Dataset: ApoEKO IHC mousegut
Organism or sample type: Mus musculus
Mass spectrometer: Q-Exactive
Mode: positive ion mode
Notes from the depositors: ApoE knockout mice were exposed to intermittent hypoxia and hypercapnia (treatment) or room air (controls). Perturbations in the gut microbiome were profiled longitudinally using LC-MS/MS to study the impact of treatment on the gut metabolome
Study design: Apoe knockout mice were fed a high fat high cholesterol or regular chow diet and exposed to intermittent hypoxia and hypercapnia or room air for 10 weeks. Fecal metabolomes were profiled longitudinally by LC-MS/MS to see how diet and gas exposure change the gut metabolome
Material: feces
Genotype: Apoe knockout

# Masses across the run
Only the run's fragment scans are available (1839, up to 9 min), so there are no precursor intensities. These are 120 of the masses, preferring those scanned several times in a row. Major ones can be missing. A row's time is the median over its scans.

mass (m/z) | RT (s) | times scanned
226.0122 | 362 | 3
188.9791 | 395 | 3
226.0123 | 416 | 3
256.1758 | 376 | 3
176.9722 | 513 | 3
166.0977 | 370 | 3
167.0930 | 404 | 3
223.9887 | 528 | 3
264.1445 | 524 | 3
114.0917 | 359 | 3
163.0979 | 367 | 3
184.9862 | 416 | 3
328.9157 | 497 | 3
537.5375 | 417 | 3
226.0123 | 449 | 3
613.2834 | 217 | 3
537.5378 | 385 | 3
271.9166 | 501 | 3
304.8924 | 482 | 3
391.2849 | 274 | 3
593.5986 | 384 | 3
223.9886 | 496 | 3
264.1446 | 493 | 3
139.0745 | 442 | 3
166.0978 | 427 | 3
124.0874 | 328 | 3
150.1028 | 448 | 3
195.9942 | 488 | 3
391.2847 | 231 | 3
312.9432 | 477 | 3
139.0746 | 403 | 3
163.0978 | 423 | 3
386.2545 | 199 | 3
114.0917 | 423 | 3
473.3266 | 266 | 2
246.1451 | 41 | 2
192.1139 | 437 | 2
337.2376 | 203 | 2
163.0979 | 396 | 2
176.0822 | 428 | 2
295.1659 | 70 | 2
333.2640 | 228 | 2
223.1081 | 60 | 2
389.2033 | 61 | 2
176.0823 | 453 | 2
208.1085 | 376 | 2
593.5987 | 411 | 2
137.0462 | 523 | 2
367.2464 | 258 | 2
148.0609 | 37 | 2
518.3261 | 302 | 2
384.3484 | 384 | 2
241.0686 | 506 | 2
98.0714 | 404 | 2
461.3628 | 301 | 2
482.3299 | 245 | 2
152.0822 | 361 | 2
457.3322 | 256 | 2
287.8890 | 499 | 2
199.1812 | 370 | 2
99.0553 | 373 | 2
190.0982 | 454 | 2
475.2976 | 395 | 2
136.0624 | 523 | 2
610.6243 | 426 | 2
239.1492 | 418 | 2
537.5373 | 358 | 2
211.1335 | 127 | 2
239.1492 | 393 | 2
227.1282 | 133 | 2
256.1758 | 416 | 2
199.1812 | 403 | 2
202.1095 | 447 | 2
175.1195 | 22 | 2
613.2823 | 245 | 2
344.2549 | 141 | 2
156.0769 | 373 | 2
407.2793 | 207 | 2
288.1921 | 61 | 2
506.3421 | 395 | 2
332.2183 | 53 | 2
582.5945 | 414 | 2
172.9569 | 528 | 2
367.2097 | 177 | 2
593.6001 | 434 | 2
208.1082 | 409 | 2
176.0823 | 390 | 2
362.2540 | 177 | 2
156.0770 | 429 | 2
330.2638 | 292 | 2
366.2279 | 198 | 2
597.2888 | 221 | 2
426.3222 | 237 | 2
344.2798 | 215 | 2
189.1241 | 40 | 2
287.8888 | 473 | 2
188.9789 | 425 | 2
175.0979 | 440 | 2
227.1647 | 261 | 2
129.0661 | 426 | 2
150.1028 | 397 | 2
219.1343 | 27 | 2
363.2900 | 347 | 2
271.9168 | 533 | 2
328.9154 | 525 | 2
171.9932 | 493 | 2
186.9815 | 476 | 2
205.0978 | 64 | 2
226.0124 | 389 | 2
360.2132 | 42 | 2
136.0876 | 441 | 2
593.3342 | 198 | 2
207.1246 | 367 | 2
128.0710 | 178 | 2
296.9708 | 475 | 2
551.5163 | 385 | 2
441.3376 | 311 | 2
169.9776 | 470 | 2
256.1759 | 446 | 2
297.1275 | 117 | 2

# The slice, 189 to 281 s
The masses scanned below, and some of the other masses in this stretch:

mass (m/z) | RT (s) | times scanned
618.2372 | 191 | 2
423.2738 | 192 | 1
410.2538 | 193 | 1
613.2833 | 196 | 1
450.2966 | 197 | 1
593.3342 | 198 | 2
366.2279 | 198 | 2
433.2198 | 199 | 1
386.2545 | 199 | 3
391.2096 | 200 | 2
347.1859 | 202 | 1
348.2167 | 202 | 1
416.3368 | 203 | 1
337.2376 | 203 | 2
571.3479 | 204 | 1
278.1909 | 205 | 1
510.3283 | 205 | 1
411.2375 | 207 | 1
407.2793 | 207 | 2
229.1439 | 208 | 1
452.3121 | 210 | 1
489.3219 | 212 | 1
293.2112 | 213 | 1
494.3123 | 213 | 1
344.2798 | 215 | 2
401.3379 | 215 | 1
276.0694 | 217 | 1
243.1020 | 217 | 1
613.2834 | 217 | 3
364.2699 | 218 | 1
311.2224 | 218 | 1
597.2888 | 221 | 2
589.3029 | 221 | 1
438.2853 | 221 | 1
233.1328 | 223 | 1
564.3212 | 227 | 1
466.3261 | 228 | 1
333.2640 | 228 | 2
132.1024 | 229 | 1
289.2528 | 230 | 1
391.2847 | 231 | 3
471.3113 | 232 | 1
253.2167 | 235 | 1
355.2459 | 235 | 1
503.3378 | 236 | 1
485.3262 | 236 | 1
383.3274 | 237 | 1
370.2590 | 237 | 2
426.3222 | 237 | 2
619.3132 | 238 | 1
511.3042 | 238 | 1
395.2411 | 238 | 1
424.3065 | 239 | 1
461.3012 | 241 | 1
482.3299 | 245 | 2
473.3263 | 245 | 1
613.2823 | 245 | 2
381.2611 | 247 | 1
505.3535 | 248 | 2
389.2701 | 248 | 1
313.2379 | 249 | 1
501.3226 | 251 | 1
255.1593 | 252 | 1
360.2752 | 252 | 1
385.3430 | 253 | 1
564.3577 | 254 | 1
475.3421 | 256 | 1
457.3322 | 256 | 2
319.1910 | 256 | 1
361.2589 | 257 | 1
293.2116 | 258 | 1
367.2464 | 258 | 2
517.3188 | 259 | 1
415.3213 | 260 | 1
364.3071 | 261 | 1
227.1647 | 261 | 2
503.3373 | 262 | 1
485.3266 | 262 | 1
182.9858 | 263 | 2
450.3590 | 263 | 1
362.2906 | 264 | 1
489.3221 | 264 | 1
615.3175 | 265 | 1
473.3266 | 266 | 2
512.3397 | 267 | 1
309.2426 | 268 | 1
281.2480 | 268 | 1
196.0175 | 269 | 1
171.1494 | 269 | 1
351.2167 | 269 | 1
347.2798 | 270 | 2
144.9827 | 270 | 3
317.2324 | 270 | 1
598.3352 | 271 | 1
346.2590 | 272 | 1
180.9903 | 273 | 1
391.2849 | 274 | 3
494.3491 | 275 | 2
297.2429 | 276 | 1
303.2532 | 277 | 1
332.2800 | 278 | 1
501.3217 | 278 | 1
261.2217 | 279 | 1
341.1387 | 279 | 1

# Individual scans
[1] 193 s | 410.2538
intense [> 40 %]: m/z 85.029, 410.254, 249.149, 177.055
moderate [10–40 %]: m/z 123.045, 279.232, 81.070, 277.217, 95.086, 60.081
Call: [M+H]+ of CAR 15:4;O2, C22H35NO6 (rule-based lipid annotation). Only the carbons, unsaturation and extra oxygens of the chain are known.
Peak assignments: m/z 410.254 precursor; m/z 279.232 C18H31O2+; m/z 277.217 C18H29O2+; m/z 249.149 C15H21O3+; m/z 177.055 C10H9O3+; m/z 123.045 C7H7O2+; m/z 95.086 C7H11+; m/z 85.029 C4H5O2+; m/z 81.070 C6H9+; m/z 60.081 C3H10N+

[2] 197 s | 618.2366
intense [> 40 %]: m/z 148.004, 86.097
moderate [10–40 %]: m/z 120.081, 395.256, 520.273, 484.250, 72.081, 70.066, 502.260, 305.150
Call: C26H45NNaO10S2+; most likely C26H45NO10S2 as [M+Na]+. No structure assigned. Confidence 0.95. Class: Steroids and steroid derivatives.
Peak assignments: m/z 520.273 C26H43NNaO6S+ (loss of H2O4S); m/z 484.250 C25H40O7S+•; m/z 148.004 C2H7NNaO3S+; m/z 120.081 C8H10N+; m/z 86.097 C5H12N+; m/z 72.081 C4H10N+; m/z 70.066 C4H8N+
Structure candidates for C26H45NO10S2 [M+Na]+, most likely first: CC(CCC(=O)NCCS(=O)(=O)O)C1CCC2C3C(OS(=O)(=O)O)CC4CC(O)CCC4(C)C3CC(O)C12C, p=10%; 3-Sulfocholyltaurine, CC(CCC(=O)NCCS(=O)(=O)O)C1CCC2C3C(O)CC4CC(OS(=O)(=O)O)CCC4(C)C3CC(O)C12C, p=9%; CC(CCC(=O)NCCS(=O)(=O)O)C1CCC2C3C(OS(=O)(=O)O)C(O)C4CC(O)CCC4(C)C3CCC12C, p=6%; other, p=75%

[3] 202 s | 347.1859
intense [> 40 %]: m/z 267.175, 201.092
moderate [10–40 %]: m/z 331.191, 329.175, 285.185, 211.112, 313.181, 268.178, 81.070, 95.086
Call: Composition C20H27O5+; not identified further. Confidence 1.00.
Peak assignments: m/z 329.175 C20H25O4+ (loss of H2O); m/z 285.185 C19H25O2+ (loss of CH2O3); m/z 267.175 C19H23O+ (loss of CH4O4); m/z 211.112 C15H15O+; m/z 201.092 C13H13O2+; m/z 95.086 C7H11+; m/z 81.070 C6H9+

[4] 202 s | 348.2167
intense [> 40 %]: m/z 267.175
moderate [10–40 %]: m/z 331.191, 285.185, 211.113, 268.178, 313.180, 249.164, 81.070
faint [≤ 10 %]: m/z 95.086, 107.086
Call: C20H30NO4+; most likely C20H26O4 as [M+NH4]+. No structure assigned. Confidence 0.97.
Peak assignments: m/z 331.191 C20H27O4+ (loss of NH3); m/z 313.180 C20H25O3+ (loss of H2O + NH3); m/z 285.185 C19H25O2+ (loss of CH5NO2); m/z 267.175 C19H23O+; m/z 249.164 C19H21+; m/z 107.086 C8H11+; m/z 95.086 C7H11+; m/z 81.070 C6H9+
Structure candidates for C20H26O4 [M+NH4]+, most likely first: 15-Hydroxy-7-oxodehydroabietic acid, CC(C)(O)c1ccc2c(c1)C(=O)CC1C(C)(C(=O)O)CCCC21C, p=12%; C=C1C(=O)C23CCC4C(C)(C(=O)O)CCCC4(C)C2=CCC1(O)C3, p=5%; C=C1C(=O)C23CCC4C5(C)CCCC4(OC5=O)C2(C)CCC1(O)C3, p=4%; other, p=79%

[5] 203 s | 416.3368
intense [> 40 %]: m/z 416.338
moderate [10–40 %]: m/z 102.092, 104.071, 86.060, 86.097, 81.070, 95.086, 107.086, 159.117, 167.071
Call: Candidate ion formulas, none certain: C23H46NO5+, score 0.70. Under C23H46NO5+: assigned ions: 167.071 C9H11O3+, 159.117 C12H15+, 107.086 C8H11+, 104.071 C4H10NO2+, 102.092 C5H12NO+, 95.086 C7H11+, 86.097 C5H12N+, 86.060 C4H8NO+, 81.070 C6H9+.

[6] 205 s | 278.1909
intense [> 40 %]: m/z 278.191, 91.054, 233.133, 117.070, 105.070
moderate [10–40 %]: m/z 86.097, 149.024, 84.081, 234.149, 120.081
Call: Composition C20H24N+; not identified further. Confidence 1.00. Class: Dibenzocycloheptenes.
Peak assignments: m/z 278.191 precursor; m/z 233.133 C18H17+ (loss of C2H7N); m/z 120.081 C8H10N+; m/z 117.070 C9H9+; m/z 105.070 C8H9+; m/z 91.054 C7H7+; m/z 86.097 C5H12N+; m/z 84.081 C5H10N+

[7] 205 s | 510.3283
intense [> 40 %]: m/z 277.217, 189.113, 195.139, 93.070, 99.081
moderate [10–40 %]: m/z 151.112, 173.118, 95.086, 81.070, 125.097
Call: Composition C24H48NO10+; not identified further. Confidence 0.90.
Peak assignments: m/z 277.217 C18H29O2+; m/z 195.139 C12H19O2+; m/z 189.113 C9H17O4+; m/z 173.118 C9H17O3+; m/z 151.112 C10H15O+; m/z 125.097 C8H13O+; m/z 99.081 C6H11O+; m/z 95.086 C7H11+; m/z 93.070 C7H9+; m/z 81.070 C6H9+

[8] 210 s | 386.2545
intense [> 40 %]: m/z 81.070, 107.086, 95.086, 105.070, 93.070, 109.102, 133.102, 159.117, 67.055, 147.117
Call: Composition C20H36NO6+; not identified further. Confidence 1.00.
Peak assignments: m/z 159.117 C12H15+; m/z 147.117 C11H15+; m/z 133.102 C10H13+; m/z 109.102 C8H13+; m/z 107.086 C8H11+; m/z 105.070 C8H9+; m/z 95.086 C7H11+; m/z 93.070 C7H9+; m/z 81.070 C6H9+; m/z 67.055 C5H7+

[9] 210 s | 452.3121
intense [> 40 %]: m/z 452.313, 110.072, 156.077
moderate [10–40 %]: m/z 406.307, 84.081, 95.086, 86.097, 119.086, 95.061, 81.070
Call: C24H42N3O5+; most likely C24H41N3O5 as [M+H]+. No structure assigned. Confidence 0.83.
Peak assignments: m/z 452.313 precursor; m/z 406.307 C23H40N3O3+ (loss of CH2O2); m/z 156.077 C6H10N3O2+; m/z 119.086 C9H11+; m/z 110.072 C5H8N3+; m/z 95.086 C7H11+; m/z 95.061 C5H7N2+; m/z 86.097 C5H12N+; m/z 84.081 C5H10N+; m/z 81.070 C6H9+
Structure candidates for C24H41N3O5 [M+H]+, most likely first: O=C(O)CCCCCCCCCCCCCCCCC(=O)NC(Cc1cnc[nH]1)C(=O)O (in silico), p=14%; O=C(CCCCCCCC1OC1CCCCCCCCO)NC(Cc1cnc[nH]1)C(=O)O (in silico), p=5%; other, p=81%

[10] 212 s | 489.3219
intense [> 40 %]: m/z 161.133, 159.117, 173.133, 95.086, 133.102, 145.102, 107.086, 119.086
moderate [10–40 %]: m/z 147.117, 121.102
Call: Level 4: C29H45O6+.
Peak assignments: m/z 173.133 C13H17+; m/z 161.133 C12H17+; m/z 159.117 C12H15+; m/z 147.117 C11H15+; m/z 145.102 C11H13+; m/z 133.102 C10H13+; m/z 121.102 C9H13+; m/z 119.086 C9H11+; m/z 107.086 C8H11+; m/z 95.086 C7H11+

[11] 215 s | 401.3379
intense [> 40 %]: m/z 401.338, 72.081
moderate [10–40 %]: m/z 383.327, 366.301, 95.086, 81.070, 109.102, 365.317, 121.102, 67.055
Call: C22H45N2O4+; most likely C22H44N2O4 as [M+H]+. No structure assigned. Confidence 0.93.
Peak assignments: m/z 401.338 precursor; m/z 383.327 C22H43N2O3+ (loss of H2O); m/z 366.301 C22H40NO3+ (loss of H2O + NH3); m/z 365.317 C22H41N2O2+ (loss of 2 H2O); m/z 121.102 C9H13+; m/z 109.102 C8H13+; m/z 95.086 C7H11+; m/z 81.070 C6H9+; m/z 72.081 C4H10N+; m/z 67.055 C5H7+

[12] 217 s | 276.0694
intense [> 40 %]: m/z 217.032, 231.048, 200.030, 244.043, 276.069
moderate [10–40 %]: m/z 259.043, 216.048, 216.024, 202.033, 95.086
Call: Composition C14H14NO3S+; not identified further. Confidence 0.90.
Peak assignments: m/z 276.069 precursor; m/z 259.043 C14H11O3S+ (loss of NH3); m/z 244.043 C13H10NO2S+ (loss of CH4O); m/z 231.048 C13H11O2S+ (loss of CH3NO); m/z 217.032 C12H9O2S+ (loss of C2H5NO); m/z 216.048 C12H10NOS+ (loss of C2H4O2); m/z 216.024 C12H8O2S+•; m/z 200.030 C12H8OS+•

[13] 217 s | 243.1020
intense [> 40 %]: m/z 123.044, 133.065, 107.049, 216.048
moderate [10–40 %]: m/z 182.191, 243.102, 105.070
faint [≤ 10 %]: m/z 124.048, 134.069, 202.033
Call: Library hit: Equol; C15H14O3; [M+H]+; Oc1ccc(C2COc3cc(O)ccc3C2)cc1. Isomers are not excluded. Compound class: Phenylpropanoids and polyketides > Isoflavonoids.
Peak assignments: m/z 243.102 precursor; m/z 133.065 C9H9O+; m/z 123.044 C7H7O2+; m/z 107.049 C7H7O+ hydroxybenzyl; m/z 105.070 C8H9+

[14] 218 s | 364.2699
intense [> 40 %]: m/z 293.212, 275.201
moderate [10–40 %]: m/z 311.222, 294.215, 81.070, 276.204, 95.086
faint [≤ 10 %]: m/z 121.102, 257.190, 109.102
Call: C18H38NO6+; most likely C18H34O6 as [M+NH4]+. No structure assigned. Confidence 0.98. Class: Fatty Acyls.
Peak assignments: m/z 311.222 C18H31O4+ (loss of 2 H2O + NH3); m/z 293.212 C18H29O3+; m/z 275.201 C18H27O2+; m/z 121.102 C9H13+; m/z 109.102 C8H13+; m/z 95.086 C7H11+; m/z 81.070 C6H9+
Structure candidates for C18H34O6 [M+NH4]+, most likely first: Phloionic acid, O=C(O)CCCCCCCC(O)C(O)CCCCCCCC(=O)O, p=46%; other, p=54%

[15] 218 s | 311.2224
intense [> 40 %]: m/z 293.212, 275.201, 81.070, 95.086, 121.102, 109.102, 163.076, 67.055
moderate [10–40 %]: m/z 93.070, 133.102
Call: Comes out with scan 14, and the two masses fit one molecule, C18H34O6, as [M+NH4]+ there and [M+H-2H2O]+ here. The ion is then C18H31O4+.
Peak assignments: m/z 293.212 C18H29O3+ (loss of H2O); m/z 275.201 C18H27O2+ (loss of 2 H2O); m/z 163.076 C10H11O2+; m/z 133.102 C10H13+; m/z 121.102 C9H13+; m/z 109.102 C8H13+; m/z 95.086 C7H11+; m/z 93.070 C7H9+; m/z 81.070 C6H9+; m/z 67.055 C5H7+

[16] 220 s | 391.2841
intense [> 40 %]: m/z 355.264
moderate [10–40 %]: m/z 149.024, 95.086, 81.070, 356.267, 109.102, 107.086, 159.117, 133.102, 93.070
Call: Formula only (level 4): ion C24H39O4+; adduct uncertain.
Peak assignments: m/z 355.264 C24H35O2+ (loss of 2 H2O); m/z 159.117 C12H15+; m/z 149.024 C8H5O3+; m/z 133.102 C10H13+; m/z 109.102 C8H13+; m/z 107.086 C8H11+; m/z 95.086 C7H11+; m/z 93.070 C7H9+; m/z 81.070 C6H9+

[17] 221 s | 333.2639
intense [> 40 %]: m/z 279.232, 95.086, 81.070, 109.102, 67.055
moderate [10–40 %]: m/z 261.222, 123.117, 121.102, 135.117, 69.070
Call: C18H37O5+; most likely C18H36O5 as [M+H]+. No structure assigned. Confidence 0.97. Class: Fatty Acyls.
Peak assignments: m/z 279.232 C18H31O2+ (loss of 3 H2O); m/z 261.222 C18H29O+; m/z 135.117 C10H15+; m/z 123.117 C9H15+; m/z 121.102 C9H13+; m/z 109.102 C8H13+; m/z 95.086 C7H11+; m/z 81.070 C6H9+; m/z 69.070 C5H9+; m/z 67.055 C5H7+
Structure candidates for C18H36O5 [M+H]+, most likely first: CCCCCC(O)C(O)CC(O)CCCCCCCCC(=O)O (in silico), p=5%; 9,10,13-trihydroxystearic acid, CCCCCC(O)CCC(O)C(O)CCCCCCCC(=O)O, p=4%; 9,12,13-trihydroxyoctadecanoic acid, CCCCCC(O)C(O)CCC(O)CCCCCCCC(=O)O (in silico), p=3%; other, p=88%

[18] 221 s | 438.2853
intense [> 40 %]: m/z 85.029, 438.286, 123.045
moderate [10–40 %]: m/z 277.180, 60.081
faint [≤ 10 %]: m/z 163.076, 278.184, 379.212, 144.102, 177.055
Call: Lipid: CAR 17:4;O2 (C24H39NO6, [M+H]+). The places of the oxygens and of any double bond are not determined.
Peak assignments: m/z 438.286 precursor; m/z 379.212 C21H31O6+ (loss of C3H9N); m/z 277.180 C17H25O3+; m/z 177.055 C10H9O3+; m/z 163.076 C10H11O2+; m/z 144.102 C7H14NO2+; m/z 123.045 C7H7O2+; m/z 85.029 C4H5O2+; m/z 60.081 C3H10N+

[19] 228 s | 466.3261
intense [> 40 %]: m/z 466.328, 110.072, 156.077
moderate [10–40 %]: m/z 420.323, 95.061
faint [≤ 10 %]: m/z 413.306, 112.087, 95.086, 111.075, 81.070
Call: Composition C25H44N3O5+; not identified further. Confidence 0.99.
Peak assignments: m/z 466.328 precursor; m/z 420.323 C24H42N3O3+ (loss of CH2O2); m/z 156.077 C6H10N3O2+; m/z 112.087 C5H10N3+; m/z 110.072 C5H8N3+; m/z 95.086 C7H11+; m/z 95.061 C5H7N2+; m/z 81.070 C6H9+

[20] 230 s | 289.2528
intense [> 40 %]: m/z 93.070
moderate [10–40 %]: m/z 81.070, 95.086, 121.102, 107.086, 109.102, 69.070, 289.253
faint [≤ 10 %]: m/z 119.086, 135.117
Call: Composition C20H33O+; not identified further. Confidence 1.00. Class: Prenol lipids.
Peak assignments: m/z 289.253 precursor; m/z 135.117 C10H15+; m/z 121.102 C9H13+; m/z 119.086 C9H11+; m/z 109.102 C8H13+; m/z 107.086 C8H11+; m/z 95.086 C7H11+; m/z 93.070 C7H9+; m/z 81.070 C6H9+; m/z 69.070 C5H9+

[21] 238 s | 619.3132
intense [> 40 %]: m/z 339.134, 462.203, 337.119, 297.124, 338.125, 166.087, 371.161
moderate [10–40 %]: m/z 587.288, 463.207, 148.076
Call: Neutral losses: CH4O to 587.288.

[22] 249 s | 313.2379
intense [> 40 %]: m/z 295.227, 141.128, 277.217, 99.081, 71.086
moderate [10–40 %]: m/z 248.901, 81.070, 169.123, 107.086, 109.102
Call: Tentative composition C18H33O4+. Confidence 0.72.
Peak assignments: m/z 295.227 C18H31O3+ (loss of H2O); m/z 277.217 C18H29O2+ (loss of 2 H2O); m/z 169.123 C10H17O2+; m/z 141.128 C9H17O+; m/z 109.102 C8H13+; m/z 107.086 C8H11+; m/z 99.081 C6H11O+; m/z 81.070 C6H9+; m/z 71.086 C5H11+
Structure candidates for C18H32O4 [M+H]+, most likely first: CCCCCC(=O)CCCC(=O)CCCCCCCC(=O)O (in silico), p=9%; other, p=91%

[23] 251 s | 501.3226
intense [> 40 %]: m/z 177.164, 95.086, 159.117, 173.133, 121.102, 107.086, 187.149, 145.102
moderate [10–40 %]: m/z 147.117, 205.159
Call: Composition C30H45O6+; not identified further. Confidence 1.00. Class: Prenol lipids.
Peak assignments: m/z 205.159 C14H21O+; m/z 187.149 C14H19+; m/z 177.164 C13H21+; m/z 173.133 C13H17+; m/z 159.117 C12H15+; m/z 147.117 C11H15+; m/z 145.102 C11H13+; m/z 121.102 C9H13+; m/z 107.086 C8H11+; m/z 95.086 C7H11+

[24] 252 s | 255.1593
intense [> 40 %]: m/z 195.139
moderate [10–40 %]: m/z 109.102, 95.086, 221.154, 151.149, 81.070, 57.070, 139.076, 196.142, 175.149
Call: Composition C14H23O4+; not identified further. Confidence 0.99.
Peak assignments: m/z 195.139 C12H19O2+ (loss of C2H4O2); m/z 175.149 C13H19+ (loss of CH4O4); m/z 151.149 C11H19+; m/z 139.076 C8H11O2+; m/z 109.102 C8H13+; m/z 95.086 C7H11+; m/z 81.070 C6H9+; m/z 57.070 C4H9+

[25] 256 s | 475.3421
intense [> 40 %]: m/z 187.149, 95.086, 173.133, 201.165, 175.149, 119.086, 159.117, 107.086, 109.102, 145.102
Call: Level 4: C29H47O5+.
Peak assignments: m/z 201.165 C15H21+; m/z 187.149 C14H19+; m/z 175.149 C13H19+; m/z 173.133 C13H17+; m/z 159.117 C12H15+; m/z 145.102 C11H13+; m/z 119.086 C9H11+; m/z 109.102 C8H13+; m/z 107.086 C8H11+; m/z 95.086 C7H11+

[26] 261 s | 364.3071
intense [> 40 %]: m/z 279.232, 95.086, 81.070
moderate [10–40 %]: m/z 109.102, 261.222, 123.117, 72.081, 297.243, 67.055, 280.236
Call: Composition C19H42NO5+; not identified further. Confidence 1.00. Class: Fatty Acyls.
Peak assignments: m/z 297.243 C18H33O3+; m/z 279.232 C18H31O2+; m/z 261.222 C18H29O+; m/z 123.117 C9H15+; m/z 109.102 C8H13+; m/z 95.086 C7H11+; m/z 81.070 C6H9+; m/z 67.055 C5H7+

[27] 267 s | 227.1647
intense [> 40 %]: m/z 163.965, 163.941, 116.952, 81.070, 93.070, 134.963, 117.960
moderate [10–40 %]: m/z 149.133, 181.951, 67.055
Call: Tentative composition C13H23O3+. Some main peaks are unassigned, so the spectrum may be mixed.

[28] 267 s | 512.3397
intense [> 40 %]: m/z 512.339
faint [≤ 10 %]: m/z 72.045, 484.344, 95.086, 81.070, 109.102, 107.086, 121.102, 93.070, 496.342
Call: Candidate ion formulas, none certain: C31H46NO5+, score 0.58. Under C31H46NO5+: peaks explained: 484.344 C30H46NO4+, 121.102 C9H13+, 109.102 C8H13+, 107.086 C8H11+, 95.086 C7H11+, 93.070 C7H9+, 81.070 C6H9+, 72.045 C3H6NO+.

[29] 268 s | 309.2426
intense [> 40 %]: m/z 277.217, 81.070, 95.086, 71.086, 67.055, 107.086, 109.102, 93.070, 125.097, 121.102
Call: Tentatively the lipid FA 18:3;O methyl ester (C19H32O3, [M+H]+). Confidence 0.62.
Peak assignments: m/z 277.217 C18H29O2+ (loss of CH4O); m/z 125.097 C8H13O+; m/z 121.102 C9H13+; m/z 109.102 C8H13+; m/z 107.086 C8H11+; m/z 95.086 C7H11+; m/z 93.070 C7H9+; m/z 81.070 C6H9+; m/z 71.086 C5H11+; m/z 67.055 C5H7+

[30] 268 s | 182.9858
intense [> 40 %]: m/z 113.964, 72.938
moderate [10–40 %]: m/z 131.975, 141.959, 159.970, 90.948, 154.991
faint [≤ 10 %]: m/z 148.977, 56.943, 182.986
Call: Reads as inorganic or metal-containing ion. Confidence 0.80.

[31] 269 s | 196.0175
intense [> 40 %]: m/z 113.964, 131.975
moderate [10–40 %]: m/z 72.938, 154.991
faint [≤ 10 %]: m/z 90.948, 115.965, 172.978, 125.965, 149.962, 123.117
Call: Reads as inorganic or metal-containing ion. Confidence 0.80.

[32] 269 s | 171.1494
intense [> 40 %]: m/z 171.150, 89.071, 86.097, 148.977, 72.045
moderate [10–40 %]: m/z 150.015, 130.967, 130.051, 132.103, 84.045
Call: Composition C9H19N2O+; not identified further. This scan alone may not settle the call.

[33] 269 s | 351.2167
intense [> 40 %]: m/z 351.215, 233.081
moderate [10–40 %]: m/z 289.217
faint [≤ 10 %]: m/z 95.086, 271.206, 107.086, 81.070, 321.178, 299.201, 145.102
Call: Tentative composition C18H32NaO5+.

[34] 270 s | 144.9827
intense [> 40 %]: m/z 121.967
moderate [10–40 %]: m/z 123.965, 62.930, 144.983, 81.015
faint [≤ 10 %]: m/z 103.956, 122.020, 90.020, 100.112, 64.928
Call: Reads as inorganic or metal-containing ion. Confidence 0.80.

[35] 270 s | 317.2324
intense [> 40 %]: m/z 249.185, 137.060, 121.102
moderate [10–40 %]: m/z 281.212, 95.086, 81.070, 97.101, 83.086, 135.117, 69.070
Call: C17H33O5+; most likely C17H32O5 as [M+H]+. No structure assigned. Confidence 0.99.
Peak assignments: m/z 281.212 C17H29O3+ (loss of 2 H2O); m/z 249.185 C16H25O2+; m/z 137.060 C8H9O2+; m/z 135.117 C10H15+; m/z 121.102 C9H13+; m/z 97.101 C7H13+; m/z 95.086 C7H11+; m/z 83.086 C6H11+; m/z 81.070 C6H9+; m/z 69.070 C5H9+

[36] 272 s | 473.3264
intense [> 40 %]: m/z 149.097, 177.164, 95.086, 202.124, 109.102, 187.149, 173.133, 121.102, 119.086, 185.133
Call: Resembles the [M+H]+ spectrum of Platanic acid (CC(=O)C1CCC2(C(=O)O)CCC3(C)C(CCC4C5(C)CCC(O)C(C)(C)C5CCC43C)C12, m/z 459.3469); the precursor differs by +O -H2. 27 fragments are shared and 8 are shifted. Likely C29H44O5, observed as [M+H]+. Probably CH2 oxidized to a carbonyl; the site is not known. The formula is firmer than the structure.
Peak assignments: m/z 187.149 C14H19+; m/z 185.133 C14H17+; m/z 177.164 C13H21+; m/z 173.133 C13H17+; m/z 149.097 C10H13O+; m/z 121.102 C9H13+; m/z 119.086 C9H11+; m/z 109.102 C8H13+; m/z 95.086 C7H11+

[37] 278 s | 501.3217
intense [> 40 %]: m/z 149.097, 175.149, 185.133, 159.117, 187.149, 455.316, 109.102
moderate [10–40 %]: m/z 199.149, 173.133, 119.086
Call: Composition C30H45O6+; not identified further. Confidence 1.00. Class: Prenol lipids.
Peak assignments: m/z 455.316 C29H43O4+ (loss of CH2O2); m/z 199.149 C15H19+; m/z 187.149 C14H19+; m/z 185.133 C14H17+; m/z 175.149 C13H19+; m/z 173.133 C13H17+; m/z 159.117 C12H15+; m/z 149.097 C10H13O+; m/z 119.086 C9H11+; m/z 109.102 C8H13+

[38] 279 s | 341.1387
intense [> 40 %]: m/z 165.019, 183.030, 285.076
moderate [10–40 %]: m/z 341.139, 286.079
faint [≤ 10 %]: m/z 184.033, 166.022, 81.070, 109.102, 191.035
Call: Level 3: C20H20O5 | [M+H]+ | 8-Prenylnaringenin or isomer | CC(C)=CCc1c(O)cc(O)c2c1OC(c1ccc(O)cc1)CC2=O The spectrum does not separate it from 6-Prenylnaringenin (CC(C)=CCc1c(O)cc2c(c1O)C(=O)CC(c1ccc(O)cc1)O2). Compound class: Phenylpropanoids and polyketides / Flavonoids.
Peak assignments: m/z 341.139 precursor; m/z 285.076 C16H13O5+ (loss of C4H8); m/z 191.035 C10H7O4+; m/z 183.030 C8H7O5+; m/z 165.019 C8H5O4+

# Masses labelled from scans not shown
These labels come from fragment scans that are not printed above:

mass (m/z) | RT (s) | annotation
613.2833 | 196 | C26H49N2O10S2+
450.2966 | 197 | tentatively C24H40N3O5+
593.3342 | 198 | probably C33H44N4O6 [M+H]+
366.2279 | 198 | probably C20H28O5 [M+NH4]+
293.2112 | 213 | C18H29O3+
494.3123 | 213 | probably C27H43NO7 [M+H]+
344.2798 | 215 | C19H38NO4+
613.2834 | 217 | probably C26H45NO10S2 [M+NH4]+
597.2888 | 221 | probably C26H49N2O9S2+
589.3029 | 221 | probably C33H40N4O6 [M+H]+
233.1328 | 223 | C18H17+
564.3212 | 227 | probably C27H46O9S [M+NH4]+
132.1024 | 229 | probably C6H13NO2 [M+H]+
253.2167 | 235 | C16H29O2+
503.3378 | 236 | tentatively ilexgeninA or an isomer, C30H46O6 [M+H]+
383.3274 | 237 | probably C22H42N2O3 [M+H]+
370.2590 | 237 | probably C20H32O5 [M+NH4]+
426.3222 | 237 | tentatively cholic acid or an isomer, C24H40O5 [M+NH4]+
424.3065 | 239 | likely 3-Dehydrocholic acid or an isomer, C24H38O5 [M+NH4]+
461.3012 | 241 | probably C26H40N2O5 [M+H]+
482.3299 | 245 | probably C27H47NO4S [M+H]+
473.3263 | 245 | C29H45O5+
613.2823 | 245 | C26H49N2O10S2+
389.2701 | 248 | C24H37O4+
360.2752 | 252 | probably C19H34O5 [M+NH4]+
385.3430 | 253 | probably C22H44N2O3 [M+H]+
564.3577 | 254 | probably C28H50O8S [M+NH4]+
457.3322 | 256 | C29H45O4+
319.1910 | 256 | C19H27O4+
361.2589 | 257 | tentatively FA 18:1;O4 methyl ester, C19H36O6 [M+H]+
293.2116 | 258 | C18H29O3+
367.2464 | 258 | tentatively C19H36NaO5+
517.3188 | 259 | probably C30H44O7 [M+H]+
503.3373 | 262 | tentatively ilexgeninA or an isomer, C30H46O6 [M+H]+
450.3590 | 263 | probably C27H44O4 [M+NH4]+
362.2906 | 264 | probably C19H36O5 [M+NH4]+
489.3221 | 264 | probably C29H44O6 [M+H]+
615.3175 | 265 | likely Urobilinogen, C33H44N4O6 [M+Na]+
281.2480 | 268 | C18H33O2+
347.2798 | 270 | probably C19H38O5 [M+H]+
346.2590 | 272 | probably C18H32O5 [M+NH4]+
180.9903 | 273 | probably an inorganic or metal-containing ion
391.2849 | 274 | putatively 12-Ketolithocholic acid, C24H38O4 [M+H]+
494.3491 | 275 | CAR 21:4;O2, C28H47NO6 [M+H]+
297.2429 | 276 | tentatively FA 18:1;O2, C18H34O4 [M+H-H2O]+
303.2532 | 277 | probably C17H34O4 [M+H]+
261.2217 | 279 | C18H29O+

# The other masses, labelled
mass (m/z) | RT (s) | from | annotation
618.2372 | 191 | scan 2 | probably C26H45NO10S2 [M+Na]+
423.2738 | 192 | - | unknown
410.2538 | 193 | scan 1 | CAR 15:4;O2, C22H35NO6 [M+H]+
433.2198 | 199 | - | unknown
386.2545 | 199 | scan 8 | C20H36NO6+
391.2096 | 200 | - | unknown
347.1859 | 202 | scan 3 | C20H27O5+
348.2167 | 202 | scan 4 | probably C20H26O4 [M+NH4]+
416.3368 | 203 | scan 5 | unknown
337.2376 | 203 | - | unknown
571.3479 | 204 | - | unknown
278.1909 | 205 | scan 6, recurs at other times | C20H24N+ (perhaps background, or a peak's tail)
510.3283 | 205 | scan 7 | C24H48NO10+
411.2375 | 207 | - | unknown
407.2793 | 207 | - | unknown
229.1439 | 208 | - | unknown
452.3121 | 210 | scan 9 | probably C24H41N3O5 [M+H]+
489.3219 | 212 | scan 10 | C29H45O6+
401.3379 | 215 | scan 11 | probably C22H44N2O4 [M+H]+
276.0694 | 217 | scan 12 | C14H14NO3S+
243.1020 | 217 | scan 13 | putatively Equol, C15H14O3 [M+H]+
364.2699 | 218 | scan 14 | probably C18H34O6 [M+NH4]+
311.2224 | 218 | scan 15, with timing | probably [M+H-2H2O]+ of the molecule that gives 364.2699 (C18H34O6)
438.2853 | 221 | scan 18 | CAR 17:4;O2, C24H39NO6 [M+H]+
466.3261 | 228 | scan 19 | C25H44N3O5+
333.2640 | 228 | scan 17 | probably C18H36O5 [M+H]+
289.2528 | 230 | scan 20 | C20H33O+
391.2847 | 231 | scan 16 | C24H39O4+
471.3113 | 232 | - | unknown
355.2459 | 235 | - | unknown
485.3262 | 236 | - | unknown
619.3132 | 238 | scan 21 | unknown
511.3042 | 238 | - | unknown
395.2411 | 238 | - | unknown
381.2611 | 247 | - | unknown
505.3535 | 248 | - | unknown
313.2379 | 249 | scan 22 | tentatively C18H33O4+
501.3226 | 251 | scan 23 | C30H45O6+
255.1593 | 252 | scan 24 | C14H23O4+
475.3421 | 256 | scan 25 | C29H47O5+
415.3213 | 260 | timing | probably [M+H-H2O]+ of the molecule that gives 450.3590 (C27H44O4)
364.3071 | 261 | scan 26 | C19H42NO5+
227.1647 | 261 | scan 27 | tentatively C13H23O3+ (the spectrum may be mixed)
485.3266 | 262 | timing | probably [M+H-H2O]+ of the molecule that gives 503.3373 (tentatively ilexgeninA or an isomer)
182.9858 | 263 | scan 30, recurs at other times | probably an inorganic or metal-containing ion (perhaps background, or a peak's tail)
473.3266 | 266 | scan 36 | probably C29H44O5 [M+H]+
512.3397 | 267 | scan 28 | unknown
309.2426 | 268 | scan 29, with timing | tentatively FA 18:3;O methyl ester, C19H32O3 [M+H]+, though it may just be [M+H-2H2O]+ of the molecule that gives 362.2906 (C19H36O5)
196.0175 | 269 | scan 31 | probably an inorganic or metal-containing ion
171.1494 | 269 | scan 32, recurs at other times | probably C9H19N2O+ (perhaps background, or a peak's tail)
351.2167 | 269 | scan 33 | tentatively C18H32NaO5+
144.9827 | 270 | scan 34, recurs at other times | probably an inorganic or metal-containing ion (perhaps background, or a peak's tail)
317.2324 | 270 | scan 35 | probably C17H32O5 [M+H]+
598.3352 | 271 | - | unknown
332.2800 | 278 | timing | probably [M+NH4]+ of the molecule that gives 297.2429 (tentatively FA 18:1;O2)
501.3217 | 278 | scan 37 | C30H45O6+
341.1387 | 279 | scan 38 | tentatively 8-Prenylnaringenin or an isomer, C20H20O5 [M+H]+

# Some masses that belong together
- At 218 s, 2 masses probably come from one molecule, C18H34O6: 364.2699 [M+NH4]+ and 311.2224 [M+H-2H2O]+.
- At 262 s, 2 masses probably come from one molecule, tentatively ilexgeninA or an isomer (C30H46O6): 503.3373 [M+H]+ and 485.3266 [M+H-H2O]+.
- At 263 s, 2 masses probably come from one molecule, C27H44O4: 450.3590 [M+NH4]+ and 415.3213 [M+H-H2O]+.
- At 276 s, 2 masses probably come from one molecule, tentatively FA 18:1;O2 (C18H34O4): 297.2429 [M+H-H2O]+ and 332.2800 [M+NH4]+.